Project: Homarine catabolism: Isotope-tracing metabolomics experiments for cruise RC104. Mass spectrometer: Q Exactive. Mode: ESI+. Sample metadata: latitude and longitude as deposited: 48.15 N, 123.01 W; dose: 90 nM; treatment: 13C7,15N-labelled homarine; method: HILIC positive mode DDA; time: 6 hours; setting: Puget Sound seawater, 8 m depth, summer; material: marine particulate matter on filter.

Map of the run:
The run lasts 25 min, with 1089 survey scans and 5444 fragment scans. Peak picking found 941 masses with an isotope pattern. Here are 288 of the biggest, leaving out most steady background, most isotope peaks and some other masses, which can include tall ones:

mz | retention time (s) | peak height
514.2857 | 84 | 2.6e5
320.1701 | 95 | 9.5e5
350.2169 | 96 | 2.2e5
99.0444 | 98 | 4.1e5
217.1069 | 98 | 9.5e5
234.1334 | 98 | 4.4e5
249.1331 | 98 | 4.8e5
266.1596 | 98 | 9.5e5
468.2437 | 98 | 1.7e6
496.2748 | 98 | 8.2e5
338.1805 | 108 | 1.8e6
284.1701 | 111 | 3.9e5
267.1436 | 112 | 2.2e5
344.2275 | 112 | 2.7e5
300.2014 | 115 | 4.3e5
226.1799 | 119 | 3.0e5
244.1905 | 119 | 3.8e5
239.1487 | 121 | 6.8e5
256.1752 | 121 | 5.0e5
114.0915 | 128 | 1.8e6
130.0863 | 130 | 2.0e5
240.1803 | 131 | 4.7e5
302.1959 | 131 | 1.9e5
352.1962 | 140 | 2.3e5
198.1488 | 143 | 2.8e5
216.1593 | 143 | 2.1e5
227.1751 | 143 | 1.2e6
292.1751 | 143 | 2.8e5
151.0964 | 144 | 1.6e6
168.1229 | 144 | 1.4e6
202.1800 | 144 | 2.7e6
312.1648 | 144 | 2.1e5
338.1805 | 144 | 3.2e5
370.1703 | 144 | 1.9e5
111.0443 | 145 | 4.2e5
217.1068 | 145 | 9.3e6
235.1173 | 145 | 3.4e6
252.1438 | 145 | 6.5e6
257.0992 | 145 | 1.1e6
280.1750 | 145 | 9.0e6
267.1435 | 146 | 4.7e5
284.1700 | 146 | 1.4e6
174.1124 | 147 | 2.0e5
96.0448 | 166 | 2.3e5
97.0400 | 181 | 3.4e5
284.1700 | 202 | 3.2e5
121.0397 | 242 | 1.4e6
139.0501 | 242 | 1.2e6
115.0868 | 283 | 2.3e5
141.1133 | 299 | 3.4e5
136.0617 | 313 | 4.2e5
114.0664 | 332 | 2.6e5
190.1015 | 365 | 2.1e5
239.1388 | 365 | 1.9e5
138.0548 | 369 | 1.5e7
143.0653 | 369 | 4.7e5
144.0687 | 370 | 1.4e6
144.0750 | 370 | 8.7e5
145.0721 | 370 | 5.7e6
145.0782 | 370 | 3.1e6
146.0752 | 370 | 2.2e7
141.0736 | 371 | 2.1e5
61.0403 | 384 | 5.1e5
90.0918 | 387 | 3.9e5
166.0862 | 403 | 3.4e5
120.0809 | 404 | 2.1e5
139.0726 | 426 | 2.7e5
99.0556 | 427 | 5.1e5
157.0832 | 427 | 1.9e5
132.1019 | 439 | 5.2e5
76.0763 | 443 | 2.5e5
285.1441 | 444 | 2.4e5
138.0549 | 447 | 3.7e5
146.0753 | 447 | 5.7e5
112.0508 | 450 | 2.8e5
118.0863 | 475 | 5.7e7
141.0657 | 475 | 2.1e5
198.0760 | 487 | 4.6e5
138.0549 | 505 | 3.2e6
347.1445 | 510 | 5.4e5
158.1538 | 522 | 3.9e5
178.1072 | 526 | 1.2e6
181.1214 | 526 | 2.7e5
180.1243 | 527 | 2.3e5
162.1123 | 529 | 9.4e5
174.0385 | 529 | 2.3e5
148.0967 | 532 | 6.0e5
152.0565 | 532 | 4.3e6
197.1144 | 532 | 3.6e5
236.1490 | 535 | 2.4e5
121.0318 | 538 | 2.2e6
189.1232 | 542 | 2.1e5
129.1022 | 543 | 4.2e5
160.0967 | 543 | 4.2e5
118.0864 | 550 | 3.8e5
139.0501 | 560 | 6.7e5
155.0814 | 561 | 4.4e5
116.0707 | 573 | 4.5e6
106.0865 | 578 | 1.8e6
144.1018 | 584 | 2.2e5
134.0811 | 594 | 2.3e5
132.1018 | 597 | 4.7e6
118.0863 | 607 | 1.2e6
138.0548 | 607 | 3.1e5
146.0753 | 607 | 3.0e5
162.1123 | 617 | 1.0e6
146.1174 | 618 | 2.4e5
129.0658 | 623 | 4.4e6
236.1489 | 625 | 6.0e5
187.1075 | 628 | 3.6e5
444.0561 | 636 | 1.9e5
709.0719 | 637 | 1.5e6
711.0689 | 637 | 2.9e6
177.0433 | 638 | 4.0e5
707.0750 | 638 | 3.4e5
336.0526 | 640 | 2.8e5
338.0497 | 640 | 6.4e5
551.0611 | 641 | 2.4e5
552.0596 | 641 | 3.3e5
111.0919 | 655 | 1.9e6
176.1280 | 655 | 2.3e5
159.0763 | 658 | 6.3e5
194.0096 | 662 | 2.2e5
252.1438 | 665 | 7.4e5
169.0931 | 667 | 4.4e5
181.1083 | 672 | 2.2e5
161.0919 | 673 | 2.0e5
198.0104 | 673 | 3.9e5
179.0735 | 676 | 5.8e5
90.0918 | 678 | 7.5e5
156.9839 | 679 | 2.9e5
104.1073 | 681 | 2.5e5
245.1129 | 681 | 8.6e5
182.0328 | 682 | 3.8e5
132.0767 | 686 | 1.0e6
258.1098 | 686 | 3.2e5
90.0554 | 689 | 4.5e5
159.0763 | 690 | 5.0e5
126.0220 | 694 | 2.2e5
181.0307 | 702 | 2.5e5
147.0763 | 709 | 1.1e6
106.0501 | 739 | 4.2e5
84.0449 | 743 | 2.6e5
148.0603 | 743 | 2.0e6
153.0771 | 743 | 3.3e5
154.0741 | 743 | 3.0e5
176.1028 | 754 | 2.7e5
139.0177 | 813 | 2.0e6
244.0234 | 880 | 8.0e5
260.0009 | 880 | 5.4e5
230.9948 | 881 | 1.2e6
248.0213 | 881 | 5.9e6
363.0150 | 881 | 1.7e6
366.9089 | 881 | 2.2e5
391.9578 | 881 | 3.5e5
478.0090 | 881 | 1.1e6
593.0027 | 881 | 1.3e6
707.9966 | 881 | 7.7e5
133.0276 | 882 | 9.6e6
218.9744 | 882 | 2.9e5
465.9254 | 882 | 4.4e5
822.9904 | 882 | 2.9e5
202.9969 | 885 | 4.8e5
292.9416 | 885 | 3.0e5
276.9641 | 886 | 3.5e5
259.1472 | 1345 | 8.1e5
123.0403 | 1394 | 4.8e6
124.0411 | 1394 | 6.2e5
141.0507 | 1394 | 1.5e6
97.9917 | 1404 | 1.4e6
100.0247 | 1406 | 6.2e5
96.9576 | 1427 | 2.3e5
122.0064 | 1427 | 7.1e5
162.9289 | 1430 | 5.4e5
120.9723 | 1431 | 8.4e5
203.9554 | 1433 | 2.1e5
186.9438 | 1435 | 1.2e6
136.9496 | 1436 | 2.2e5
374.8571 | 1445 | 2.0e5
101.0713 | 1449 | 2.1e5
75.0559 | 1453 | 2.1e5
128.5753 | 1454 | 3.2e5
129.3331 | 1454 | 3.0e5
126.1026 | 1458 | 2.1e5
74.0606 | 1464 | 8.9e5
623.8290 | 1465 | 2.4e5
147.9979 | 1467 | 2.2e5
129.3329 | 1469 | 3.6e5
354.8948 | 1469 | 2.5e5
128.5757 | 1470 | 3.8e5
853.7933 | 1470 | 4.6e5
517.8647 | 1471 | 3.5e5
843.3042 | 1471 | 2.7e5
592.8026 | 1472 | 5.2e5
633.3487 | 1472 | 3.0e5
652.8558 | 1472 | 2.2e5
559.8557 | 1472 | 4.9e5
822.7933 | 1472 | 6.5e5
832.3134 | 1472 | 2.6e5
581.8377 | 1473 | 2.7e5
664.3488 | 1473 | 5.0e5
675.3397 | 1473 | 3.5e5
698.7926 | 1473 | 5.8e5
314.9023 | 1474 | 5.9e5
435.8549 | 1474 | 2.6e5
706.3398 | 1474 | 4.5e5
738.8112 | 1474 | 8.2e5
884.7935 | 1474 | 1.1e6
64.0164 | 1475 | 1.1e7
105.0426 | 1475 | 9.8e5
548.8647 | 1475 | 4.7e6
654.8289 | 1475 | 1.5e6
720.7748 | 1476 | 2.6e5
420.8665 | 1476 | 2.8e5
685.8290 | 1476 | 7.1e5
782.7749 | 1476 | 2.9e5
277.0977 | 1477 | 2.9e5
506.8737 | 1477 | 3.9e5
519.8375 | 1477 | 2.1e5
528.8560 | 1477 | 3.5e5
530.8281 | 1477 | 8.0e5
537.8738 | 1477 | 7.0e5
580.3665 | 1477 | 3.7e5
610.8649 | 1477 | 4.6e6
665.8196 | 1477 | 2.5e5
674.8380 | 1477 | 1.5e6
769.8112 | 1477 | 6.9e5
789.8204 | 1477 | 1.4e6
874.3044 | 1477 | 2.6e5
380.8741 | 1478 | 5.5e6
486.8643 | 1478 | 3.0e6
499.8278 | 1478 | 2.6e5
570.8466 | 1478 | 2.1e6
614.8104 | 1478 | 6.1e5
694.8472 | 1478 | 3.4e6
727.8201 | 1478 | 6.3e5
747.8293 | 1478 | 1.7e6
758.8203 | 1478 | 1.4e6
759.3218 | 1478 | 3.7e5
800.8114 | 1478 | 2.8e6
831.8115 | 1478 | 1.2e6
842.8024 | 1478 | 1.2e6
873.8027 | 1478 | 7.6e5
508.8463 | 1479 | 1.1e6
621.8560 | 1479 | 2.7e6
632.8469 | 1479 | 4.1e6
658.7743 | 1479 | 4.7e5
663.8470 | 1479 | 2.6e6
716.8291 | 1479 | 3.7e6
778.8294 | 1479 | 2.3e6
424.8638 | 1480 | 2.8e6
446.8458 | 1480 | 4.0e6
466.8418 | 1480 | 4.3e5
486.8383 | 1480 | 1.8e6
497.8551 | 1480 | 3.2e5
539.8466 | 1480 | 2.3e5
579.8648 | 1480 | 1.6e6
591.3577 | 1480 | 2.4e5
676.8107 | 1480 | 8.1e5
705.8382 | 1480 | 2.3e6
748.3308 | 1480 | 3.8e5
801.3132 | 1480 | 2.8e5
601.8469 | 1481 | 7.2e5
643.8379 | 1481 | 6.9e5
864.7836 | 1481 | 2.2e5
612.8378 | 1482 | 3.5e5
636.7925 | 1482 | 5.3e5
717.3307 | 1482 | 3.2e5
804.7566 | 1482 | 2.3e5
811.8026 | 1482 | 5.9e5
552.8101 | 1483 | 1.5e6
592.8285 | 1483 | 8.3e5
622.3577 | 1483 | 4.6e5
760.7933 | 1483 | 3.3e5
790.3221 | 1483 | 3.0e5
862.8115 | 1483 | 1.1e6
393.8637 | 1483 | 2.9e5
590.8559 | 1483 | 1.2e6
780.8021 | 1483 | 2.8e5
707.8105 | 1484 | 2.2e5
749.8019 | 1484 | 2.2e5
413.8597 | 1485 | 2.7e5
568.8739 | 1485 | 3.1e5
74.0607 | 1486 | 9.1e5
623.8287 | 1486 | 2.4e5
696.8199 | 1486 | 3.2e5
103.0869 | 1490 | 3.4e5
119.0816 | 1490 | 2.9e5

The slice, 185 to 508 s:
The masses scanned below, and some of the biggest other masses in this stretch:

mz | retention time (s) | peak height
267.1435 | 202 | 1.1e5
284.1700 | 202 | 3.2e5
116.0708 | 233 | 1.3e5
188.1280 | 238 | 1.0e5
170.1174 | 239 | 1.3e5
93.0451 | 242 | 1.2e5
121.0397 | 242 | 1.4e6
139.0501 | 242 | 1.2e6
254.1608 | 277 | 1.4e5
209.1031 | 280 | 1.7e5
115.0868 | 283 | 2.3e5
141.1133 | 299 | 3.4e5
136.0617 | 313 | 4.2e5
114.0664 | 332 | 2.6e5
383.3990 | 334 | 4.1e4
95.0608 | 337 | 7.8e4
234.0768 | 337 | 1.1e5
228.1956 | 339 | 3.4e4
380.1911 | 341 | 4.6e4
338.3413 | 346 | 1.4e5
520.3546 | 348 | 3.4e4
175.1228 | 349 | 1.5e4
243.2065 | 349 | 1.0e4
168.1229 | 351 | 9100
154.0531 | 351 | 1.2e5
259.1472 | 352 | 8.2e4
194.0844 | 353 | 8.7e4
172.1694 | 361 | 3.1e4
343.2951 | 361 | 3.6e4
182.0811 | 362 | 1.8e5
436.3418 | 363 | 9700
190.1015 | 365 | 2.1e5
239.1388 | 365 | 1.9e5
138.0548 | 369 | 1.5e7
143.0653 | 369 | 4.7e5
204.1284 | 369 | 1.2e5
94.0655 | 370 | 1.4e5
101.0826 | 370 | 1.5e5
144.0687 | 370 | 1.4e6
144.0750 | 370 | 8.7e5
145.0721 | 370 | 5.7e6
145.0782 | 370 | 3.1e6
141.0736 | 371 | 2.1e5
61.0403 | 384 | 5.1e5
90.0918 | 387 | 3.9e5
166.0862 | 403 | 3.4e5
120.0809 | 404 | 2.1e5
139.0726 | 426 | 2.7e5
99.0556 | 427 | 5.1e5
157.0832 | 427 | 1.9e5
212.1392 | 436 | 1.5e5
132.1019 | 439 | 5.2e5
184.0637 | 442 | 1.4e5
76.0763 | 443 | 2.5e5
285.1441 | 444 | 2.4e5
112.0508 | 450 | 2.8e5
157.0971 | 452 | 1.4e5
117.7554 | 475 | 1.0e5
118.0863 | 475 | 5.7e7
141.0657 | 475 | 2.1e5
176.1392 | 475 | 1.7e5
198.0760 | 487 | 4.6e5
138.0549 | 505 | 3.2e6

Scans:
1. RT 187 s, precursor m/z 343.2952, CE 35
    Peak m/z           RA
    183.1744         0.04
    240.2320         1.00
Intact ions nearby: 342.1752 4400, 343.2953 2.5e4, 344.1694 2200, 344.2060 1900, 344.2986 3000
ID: Fragment formulas: 240.2320 C15H30NO+, 183.1744 C12H23O+. Level 2: Lauramidopropyl betaine | C19H38N2O3 | [M+H]+ | CCCCCCCCCCCC(=O)NCCC[N+](C)(C)CC(=O)[O-] Chain isomers are possible. Class: Carboxylic acids and derivatives.

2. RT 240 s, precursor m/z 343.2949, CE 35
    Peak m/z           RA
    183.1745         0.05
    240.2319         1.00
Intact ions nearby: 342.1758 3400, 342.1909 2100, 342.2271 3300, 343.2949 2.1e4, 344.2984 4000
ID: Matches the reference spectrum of Lauramidopropyl betaine. Formula C19H39N2O3, ion [M]+, structure CCCCCCCCCCCC(=O)NCCC[N+](C)(C)CC(=O)O. The spectrum does not place double bonds or branches. Belongs to Organic acids and derivatives > Carboxylic acids and derivatives.

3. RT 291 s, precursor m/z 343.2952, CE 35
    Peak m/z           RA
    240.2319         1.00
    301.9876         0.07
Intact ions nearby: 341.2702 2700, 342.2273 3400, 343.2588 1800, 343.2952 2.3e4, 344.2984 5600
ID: The ion is C19H39N2O3+. Confidence 1.00. Class: Carboxylic acids and derivatives.

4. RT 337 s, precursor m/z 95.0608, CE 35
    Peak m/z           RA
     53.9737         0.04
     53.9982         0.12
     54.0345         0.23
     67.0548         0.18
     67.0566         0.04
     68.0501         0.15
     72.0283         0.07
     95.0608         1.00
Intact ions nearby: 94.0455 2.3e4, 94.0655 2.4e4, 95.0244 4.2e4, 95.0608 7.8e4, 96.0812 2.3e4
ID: Neutral losses: HCN to 68.0501. Fragments with one fitting formula: 68.0501 C4H6N+, 67.0548 C5H7+.

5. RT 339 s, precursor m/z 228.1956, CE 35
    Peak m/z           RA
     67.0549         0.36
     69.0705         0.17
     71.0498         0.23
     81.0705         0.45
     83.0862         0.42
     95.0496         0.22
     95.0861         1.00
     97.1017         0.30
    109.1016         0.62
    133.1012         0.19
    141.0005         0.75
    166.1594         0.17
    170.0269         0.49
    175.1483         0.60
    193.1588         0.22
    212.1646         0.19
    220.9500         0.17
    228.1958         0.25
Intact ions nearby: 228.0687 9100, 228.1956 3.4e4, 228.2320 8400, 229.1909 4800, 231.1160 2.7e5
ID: Neutral losses: H2O + NH3 to 193.1588. Fragments: 109.1016 C8H13+, 95.0861 C7H11+. Ion C13H26NO2+, likely [M+H]+ of C13H25NO2; structure open. Confidence 0.72.
Candidates for C13H25NO2 [M+H]+, with the chance of each:
- 0.33 13-aminotridec-8-enoic acid, NCCCCC=CCCCCCCC(=O)O
- 0.67 other

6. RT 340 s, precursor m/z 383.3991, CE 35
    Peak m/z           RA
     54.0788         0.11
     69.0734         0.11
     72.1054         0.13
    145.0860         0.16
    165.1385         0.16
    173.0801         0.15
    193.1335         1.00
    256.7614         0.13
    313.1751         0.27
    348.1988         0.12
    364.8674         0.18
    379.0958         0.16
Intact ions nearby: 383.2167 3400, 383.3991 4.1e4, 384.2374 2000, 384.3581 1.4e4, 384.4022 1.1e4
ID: Fragments with one fitting formula: 145.0860 C7H13O3+. Candidate ion formulas, none certain: C24H51N2O+ 0.23.

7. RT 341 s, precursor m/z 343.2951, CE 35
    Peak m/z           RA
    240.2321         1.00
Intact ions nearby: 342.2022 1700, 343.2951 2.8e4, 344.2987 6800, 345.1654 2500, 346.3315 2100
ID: Putatively Lauramidopropyl betaine (C19H38N2O3, [M+H]+): C(CNC(=O)CCCCCCCCCCC)C[N+](C)(C)CC(=O)[O-] Branching and double-bond position are not determined by this spectrum. (Carboxylic acids and derivatives)

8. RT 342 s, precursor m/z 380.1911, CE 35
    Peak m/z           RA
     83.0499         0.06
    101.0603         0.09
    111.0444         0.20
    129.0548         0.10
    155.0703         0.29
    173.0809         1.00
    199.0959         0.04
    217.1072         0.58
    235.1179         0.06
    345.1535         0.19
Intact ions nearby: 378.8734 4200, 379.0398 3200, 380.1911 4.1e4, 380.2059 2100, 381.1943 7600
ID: Tentatively O=C(O)CCCCC(=O)OCCOCCOC(=O)CCCCC(=O)O (C16H26O9, [M+NH4]+). Confidence 0.56. Class: Carboxylic acids and derivatives.
Candidates for C16H26O9 [M+NH4]+, with the chance of each:
- 0.56 O=C(O)CCCCC(=O)OCCOCCOC(=O)CCCCC(=O)O
- 0.44 other

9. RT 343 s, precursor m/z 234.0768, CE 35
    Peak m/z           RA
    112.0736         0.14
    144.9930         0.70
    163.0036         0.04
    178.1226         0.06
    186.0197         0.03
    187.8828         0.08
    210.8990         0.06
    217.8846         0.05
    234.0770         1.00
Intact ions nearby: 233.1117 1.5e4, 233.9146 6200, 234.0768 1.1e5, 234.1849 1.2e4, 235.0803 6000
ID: Assigned ions: 163.0036 C3H8NaO4S+, 144.9930 C3H6NaO3S+, 112.0736 C4H11NNaO+. Tentatively C[N+](C)(CCO)CCCS(=O)(=O)[O-] (C7H17NO4S, [M+Na]+). Confidence 0.54. Class: Organic sulfonic acids and derivatives.
Candidates for C7H17NO4S [M+Na]+, with the chance of each:
- 0.54 C[N+](C)(CCO)CCCS(=O)(=O)[O-]
- 0.46 other

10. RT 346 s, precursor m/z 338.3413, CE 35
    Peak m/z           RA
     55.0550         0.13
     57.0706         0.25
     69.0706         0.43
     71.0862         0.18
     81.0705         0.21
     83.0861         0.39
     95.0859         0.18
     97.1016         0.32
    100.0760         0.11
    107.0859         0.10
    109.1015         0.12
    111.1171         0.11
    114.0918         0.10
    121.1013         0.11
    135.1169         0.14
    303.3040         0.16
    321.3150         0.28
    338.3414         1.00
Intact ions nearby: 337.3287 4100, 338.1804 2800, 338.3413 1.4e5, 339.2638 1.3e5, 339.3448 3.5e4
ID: Neutral losses: NH3 to 321.3150, H2O + NH3 to 303.3040. Assigned product ions: 321.3150 C22H41O+, 97.1016 C7H13+, 83.0861 C6H11+, 69.0706 C5H9+. Ion C22H44NO+, likely [M+H]+ of C22H43NO; structure open. Confidence 0.94. Class: Fatty Acyls.

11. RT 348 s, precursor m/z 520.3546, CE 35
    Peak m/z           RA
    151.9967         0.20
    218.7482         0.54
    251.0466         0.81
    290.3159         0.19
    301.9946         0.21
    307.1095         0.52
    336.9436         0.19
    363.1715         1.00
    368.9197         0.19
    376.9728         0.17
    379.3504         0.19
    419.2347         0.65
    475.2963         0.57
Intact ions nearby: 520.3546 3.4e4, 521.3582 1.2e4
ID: Peaks explained: 419.2347 C24H36O4P+, 307.1095 C16H20O4P+, 251.0466 C12H12O4P+. Ion C30H51NO4P+, likely [M+NH4]+ of C30H47O4P; structure open.

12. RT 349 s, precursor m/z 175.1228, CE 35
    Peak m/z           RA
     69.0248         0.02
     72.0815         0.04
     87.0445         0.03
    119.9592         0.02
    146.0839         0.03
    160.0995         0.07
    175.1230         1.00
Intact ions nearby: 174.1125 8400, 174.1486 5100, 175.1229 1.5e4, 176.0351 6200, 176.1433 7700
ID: Best ion formula, uncertain: C11H15N2+. Confidence 0.81.

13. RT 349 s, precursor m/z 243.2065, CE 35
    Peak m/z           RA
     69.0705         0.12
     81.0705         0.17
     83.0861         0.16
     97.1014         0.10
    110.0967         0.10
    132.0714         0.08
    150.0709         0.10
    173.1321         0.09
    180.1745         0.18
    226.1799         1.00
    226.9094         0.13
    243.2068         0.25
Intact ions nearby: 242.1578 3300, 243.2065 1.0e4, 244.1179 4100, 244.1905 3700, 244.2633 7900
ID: Neutral losses: NH3 to 226.1799. Ion C13H27N2O2+, likely [M+H]+ of C13H26N2O2; structure open. Confidence 0.83. Class: Fatty Acyls.
Candidates for C13H26N2O2 [M+H]+, with the chance of each:
- 0.20 tridecanediamide, NC(=O)CCCCCCCCCCCC(N)=O
- 0.80 other

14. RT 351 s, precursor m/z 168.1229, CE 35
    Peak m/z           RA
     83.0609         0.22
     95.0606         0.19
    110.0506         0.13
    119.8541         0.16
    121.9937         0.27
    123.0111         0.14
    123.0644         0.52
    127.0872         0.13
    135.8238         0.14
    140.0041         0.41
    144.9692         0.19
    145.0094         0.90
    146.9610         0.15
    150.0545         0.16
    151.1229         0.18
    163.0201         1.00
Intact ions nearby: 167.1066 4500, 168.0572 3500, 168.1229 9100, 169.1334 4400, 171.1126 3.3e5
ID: Neutral losses: C2H7N to 123.0644. Best ion formula, uncertain: C6H18NO4+. The call may need more than this one scan. Some main peaks are unassigned, so the spectrum may be mixed.

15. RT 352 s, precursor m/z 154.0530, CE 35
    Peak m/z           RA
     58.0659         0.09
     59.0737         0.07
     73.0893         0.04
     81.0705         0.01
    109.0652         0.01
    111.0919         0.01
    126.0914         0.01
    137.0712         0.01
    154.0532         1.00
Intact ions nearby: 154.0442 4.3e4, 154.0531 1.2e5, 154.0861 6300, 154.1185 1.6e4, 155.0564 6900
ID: Fragments with one fitting formula: 81.0705 C6H9+.

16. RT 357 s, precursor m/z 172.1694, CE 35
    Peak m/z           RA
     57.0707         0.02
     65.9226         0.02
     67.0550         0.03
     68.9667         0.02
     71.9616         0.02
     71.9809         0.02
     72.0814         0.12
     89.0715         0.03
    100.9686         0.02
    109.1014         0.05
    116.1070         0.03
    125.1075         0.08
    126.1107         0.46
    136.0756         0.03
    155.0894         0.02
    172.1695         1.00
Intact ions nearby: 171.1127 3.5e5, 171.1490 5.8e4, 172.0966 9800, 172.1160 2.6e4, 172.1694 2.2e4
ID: Ion C10H22NO+, likely [M+H]+ of C10H21NO; structure open. The spectrum may be mixed.

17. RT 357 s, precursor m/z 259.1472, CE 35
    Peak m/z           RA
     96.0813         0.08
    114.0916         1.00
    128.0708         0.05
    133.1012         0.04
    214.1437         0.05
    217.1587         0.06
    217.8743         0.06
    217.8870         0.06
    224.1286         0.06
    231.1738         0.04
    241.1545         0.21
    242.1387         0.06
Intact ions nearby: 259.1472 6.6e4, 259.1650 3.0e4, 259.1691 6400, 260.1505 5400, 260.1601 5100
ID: Fragments with one fitting formula: 114.0916 C6H12NO+, 96.0813 C6H10N+. Candidate ion formulas, none certain: C12H23N2O2S+ 0.36.

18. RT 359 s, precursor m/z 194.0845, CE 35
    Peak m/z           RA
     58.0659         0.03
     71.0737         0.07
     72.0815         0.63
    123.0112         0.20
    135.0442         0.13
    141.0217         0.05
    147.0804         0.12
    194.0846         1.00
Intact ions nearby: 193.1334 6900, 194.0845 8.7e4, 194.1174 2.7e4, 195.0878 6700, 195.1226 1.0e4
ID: Fragment formulas: 123.0112 C3H7O3S+, 72.0815 C4H10N+, 58.0659 C3H8N+. Best ion formula, uncertain: C7H16NO3S+. Confidence 0.77.

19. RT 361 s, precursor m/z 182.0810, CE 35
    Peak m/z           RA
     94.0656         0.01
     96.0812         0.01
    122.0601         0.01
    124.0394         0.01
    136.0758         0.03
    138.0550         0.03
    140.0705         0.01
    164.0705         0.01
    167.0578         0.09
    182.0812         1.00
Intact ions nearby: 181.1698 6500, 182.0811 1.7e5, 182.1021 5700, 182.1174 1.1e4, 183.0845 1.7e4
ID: Ion C9H12NO3+, likely [M+H]+ of C9H11NO3; structure open. Confidence 0.86.

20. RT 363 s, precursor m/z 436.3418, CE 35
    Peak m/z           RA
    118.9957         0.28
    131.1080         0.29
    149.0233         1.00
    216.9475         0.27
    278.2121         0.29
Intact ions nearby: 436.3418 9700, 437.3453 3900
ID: The ion is C26H46NO4+. Confidence 0.93. Class: Benzene and substituted derivatives.

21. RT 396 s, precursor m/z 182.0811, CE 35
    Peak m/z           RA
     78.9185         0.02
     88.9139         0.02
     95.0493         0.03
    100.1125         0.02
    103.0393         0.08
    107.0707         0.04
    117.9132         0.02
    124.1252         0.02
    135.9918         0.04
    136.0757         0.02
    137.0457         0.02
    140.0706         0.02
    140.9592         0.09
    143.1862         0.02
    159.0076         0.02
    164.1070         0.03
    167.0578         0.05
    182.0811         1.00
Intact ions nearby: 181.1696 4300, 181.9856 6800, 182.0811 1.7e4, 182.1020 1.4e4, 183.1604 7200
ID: Assigned ions: 136.0757 C8H10NO+, 103.0393 C4H7O3+, 95.0493 C6H7O+. Best ion formula, uncertain: C9H12NO3+. The spectrum may be mixed.

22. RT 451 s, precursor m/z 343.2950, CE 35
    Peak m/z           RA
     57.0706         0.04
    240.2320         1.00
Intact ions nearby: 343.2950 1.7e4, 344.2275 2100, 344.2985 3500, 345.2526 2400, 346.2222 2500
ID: Fragments: 240.2320 C15H30NO+, 57.0706 C4H9+. The ion is C19H39N2O3+. Confidence 1.00. Class: Carboxylic acids and derivatives.

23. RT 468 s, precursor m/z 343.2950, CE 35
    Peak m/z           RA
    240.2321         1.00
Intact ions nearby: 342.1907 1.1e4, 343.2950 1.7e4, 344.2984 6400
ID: The ion is C19H39N2O3+. Confidence 1.00. Class: Carboxylic acids and derivatives.

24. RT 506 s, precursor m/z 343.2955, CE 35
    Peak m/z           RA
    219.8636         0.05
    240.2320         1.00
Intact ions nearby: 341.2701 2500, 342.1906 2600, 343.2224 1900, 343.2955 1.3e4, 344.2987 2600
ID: The ion is C19H39N2O3+. Confidence 1.00. Class: Carboxylic acids and derivatives.

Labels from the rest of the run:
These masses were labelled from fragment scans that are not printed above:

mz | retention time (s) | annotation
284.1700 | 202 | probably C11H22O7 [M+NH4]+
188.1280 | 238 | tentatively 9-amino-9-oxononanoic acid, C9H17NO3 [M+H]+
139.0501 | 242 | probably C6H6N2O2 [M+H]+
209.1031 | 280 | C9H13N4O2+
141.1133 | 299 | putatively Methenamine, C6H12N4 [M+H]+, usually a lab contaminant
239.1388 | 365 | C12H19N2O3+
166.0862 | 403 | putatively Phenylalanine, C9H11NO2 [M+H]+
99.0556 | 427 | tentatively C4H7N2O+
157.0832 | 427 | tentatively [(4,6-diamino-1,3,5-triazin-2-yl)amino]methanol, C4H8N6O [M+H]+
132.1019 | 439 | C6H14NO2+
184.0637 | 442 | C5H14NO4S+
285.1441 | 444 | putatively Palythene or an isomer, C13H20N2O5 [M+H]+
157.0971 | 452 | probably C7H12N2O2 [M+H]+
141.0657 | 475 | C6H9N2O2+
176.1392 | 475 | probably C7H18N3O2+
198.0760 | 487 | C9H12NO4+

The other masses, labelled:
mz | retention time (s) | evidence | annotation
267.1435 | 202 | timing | probably [M+H]+ of the molecule that gives 284.1700 (C11H22O7)
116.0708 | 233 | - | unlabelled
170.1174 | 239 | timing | probably [M+H-H2O]+ of the molecule that gives 188.1280 (tentatively 9-amino-9-oxononanoic acid)
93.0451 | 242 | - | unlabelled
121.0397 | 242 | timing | probably [M+H-H2O]+ of the molecule that gives 139.0501 (C6H6N2O2)
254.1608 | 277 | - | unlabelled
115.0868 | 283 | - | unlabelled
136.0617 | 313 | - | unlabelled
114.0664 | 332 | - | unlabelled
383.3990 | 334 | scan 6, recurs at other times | unlabelled (perhaps background, or a peak's tail)
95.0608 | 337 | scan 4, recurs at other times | unlabelled (perhaps background, or a peak's tail)
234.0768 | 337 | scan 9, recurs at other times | tentatively C[N+](C)(CCO)CCCS(=O)(=O)[O-], C7H17NO4S [M+Na]+, usually a lab contaminant (perhaps background, or a peak's tail)
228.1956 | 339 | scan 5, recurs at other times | probably C13H25NO2 [M+H]+ (perhaps background, or a peak's tail)
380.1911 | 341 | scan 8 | tentatively O=C(O)CCCCC(=O)OCCOCCOC(=O)CCCCC(=O)O, C16H26O9 [M+NH4]+, usually a lab contaminant
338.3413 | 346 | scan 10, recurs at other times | probably C22H43NO [M+H]+ (perhaps background, or a peak's tail)
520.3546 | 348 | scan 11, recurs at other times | probably C30H47O4P [M+NH4]+ (perhaps background, or a peak's tail)
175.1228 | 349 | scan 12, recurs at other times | tentatively C11H15N2+ (perhaps background, or a peak's tail)
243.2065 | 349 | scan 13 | probably C13H26N2O2 [M+H]+
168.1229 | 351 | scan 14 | tentatively C6H18NO4+ (the spectrum may be mixed)
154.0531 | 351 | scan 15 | unlabelled
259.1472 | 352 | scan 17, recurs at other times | unlabelled (perhaps background, or a peak's tail)
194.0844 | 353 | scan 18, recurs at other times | tentatively C7H16NO3S+ (perhaps background, or a peak's tail)
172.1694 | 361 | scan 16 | probably C10H21NO [M+H]+ (the spectrum may be mixed)
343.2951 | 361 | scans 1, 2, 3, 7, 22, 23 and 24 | putatively Lauramidopropyl betaine or an isomer, C19H38N2O3 [M+H]+, usually a lab contaminant
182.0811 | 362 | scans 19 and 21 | probably C9H11NO3 [M+H]+
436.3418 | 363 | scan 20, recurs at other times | C26H46NO4+ (perhaps background, or a peak's tail)
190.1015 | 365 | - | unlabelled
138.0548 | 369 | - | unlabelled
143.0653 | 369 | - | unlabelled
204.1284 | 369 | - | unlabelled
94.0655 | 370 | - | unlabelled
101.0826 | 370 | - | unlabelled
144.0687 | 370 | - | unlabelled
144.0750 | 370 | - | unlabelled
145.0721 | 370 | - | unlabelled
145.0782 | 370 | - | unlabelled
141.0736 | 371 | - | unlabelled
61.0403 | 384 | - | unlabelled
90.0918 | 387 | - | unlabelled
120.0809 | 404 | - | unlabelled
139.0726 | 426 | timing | probably [M+H-H2O]+ of the molecule that gives 157.0832 (C4H8N6O)
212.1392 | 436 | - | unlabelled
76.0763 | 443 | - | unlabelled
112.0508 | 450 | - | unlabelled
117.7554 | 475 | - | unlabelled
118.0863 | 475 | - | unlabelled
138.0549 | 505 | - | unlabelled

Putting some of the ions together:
- At 202 s, 2 masses probably come from one molecule, C11H22O7: 284.1700 [M+NH4]+ and 267.1435 [M+H]+.
- At 238 s, 2 masses probably come from one molecule, tentatively 9-amino-9-oxononanoic acid (C9H17NO3): 188.1280 [M+H]+ and 170.1174 [M+H-H2O]+.
- At 242 s, 2 masses probably come from one molecule, C6H6N2O2: 139.0501 [M+H]+ and 121.0397 [M+H-H2O]+.
- At 427 s, 2 masses probably come from one molecule, tentatively [(4,6-diamino-1,3,5-triazin-2-yl)amino]methanol (C4H8N6O): 157.0832 [M+H]+ and 139.0726 [M+H-H2O]+.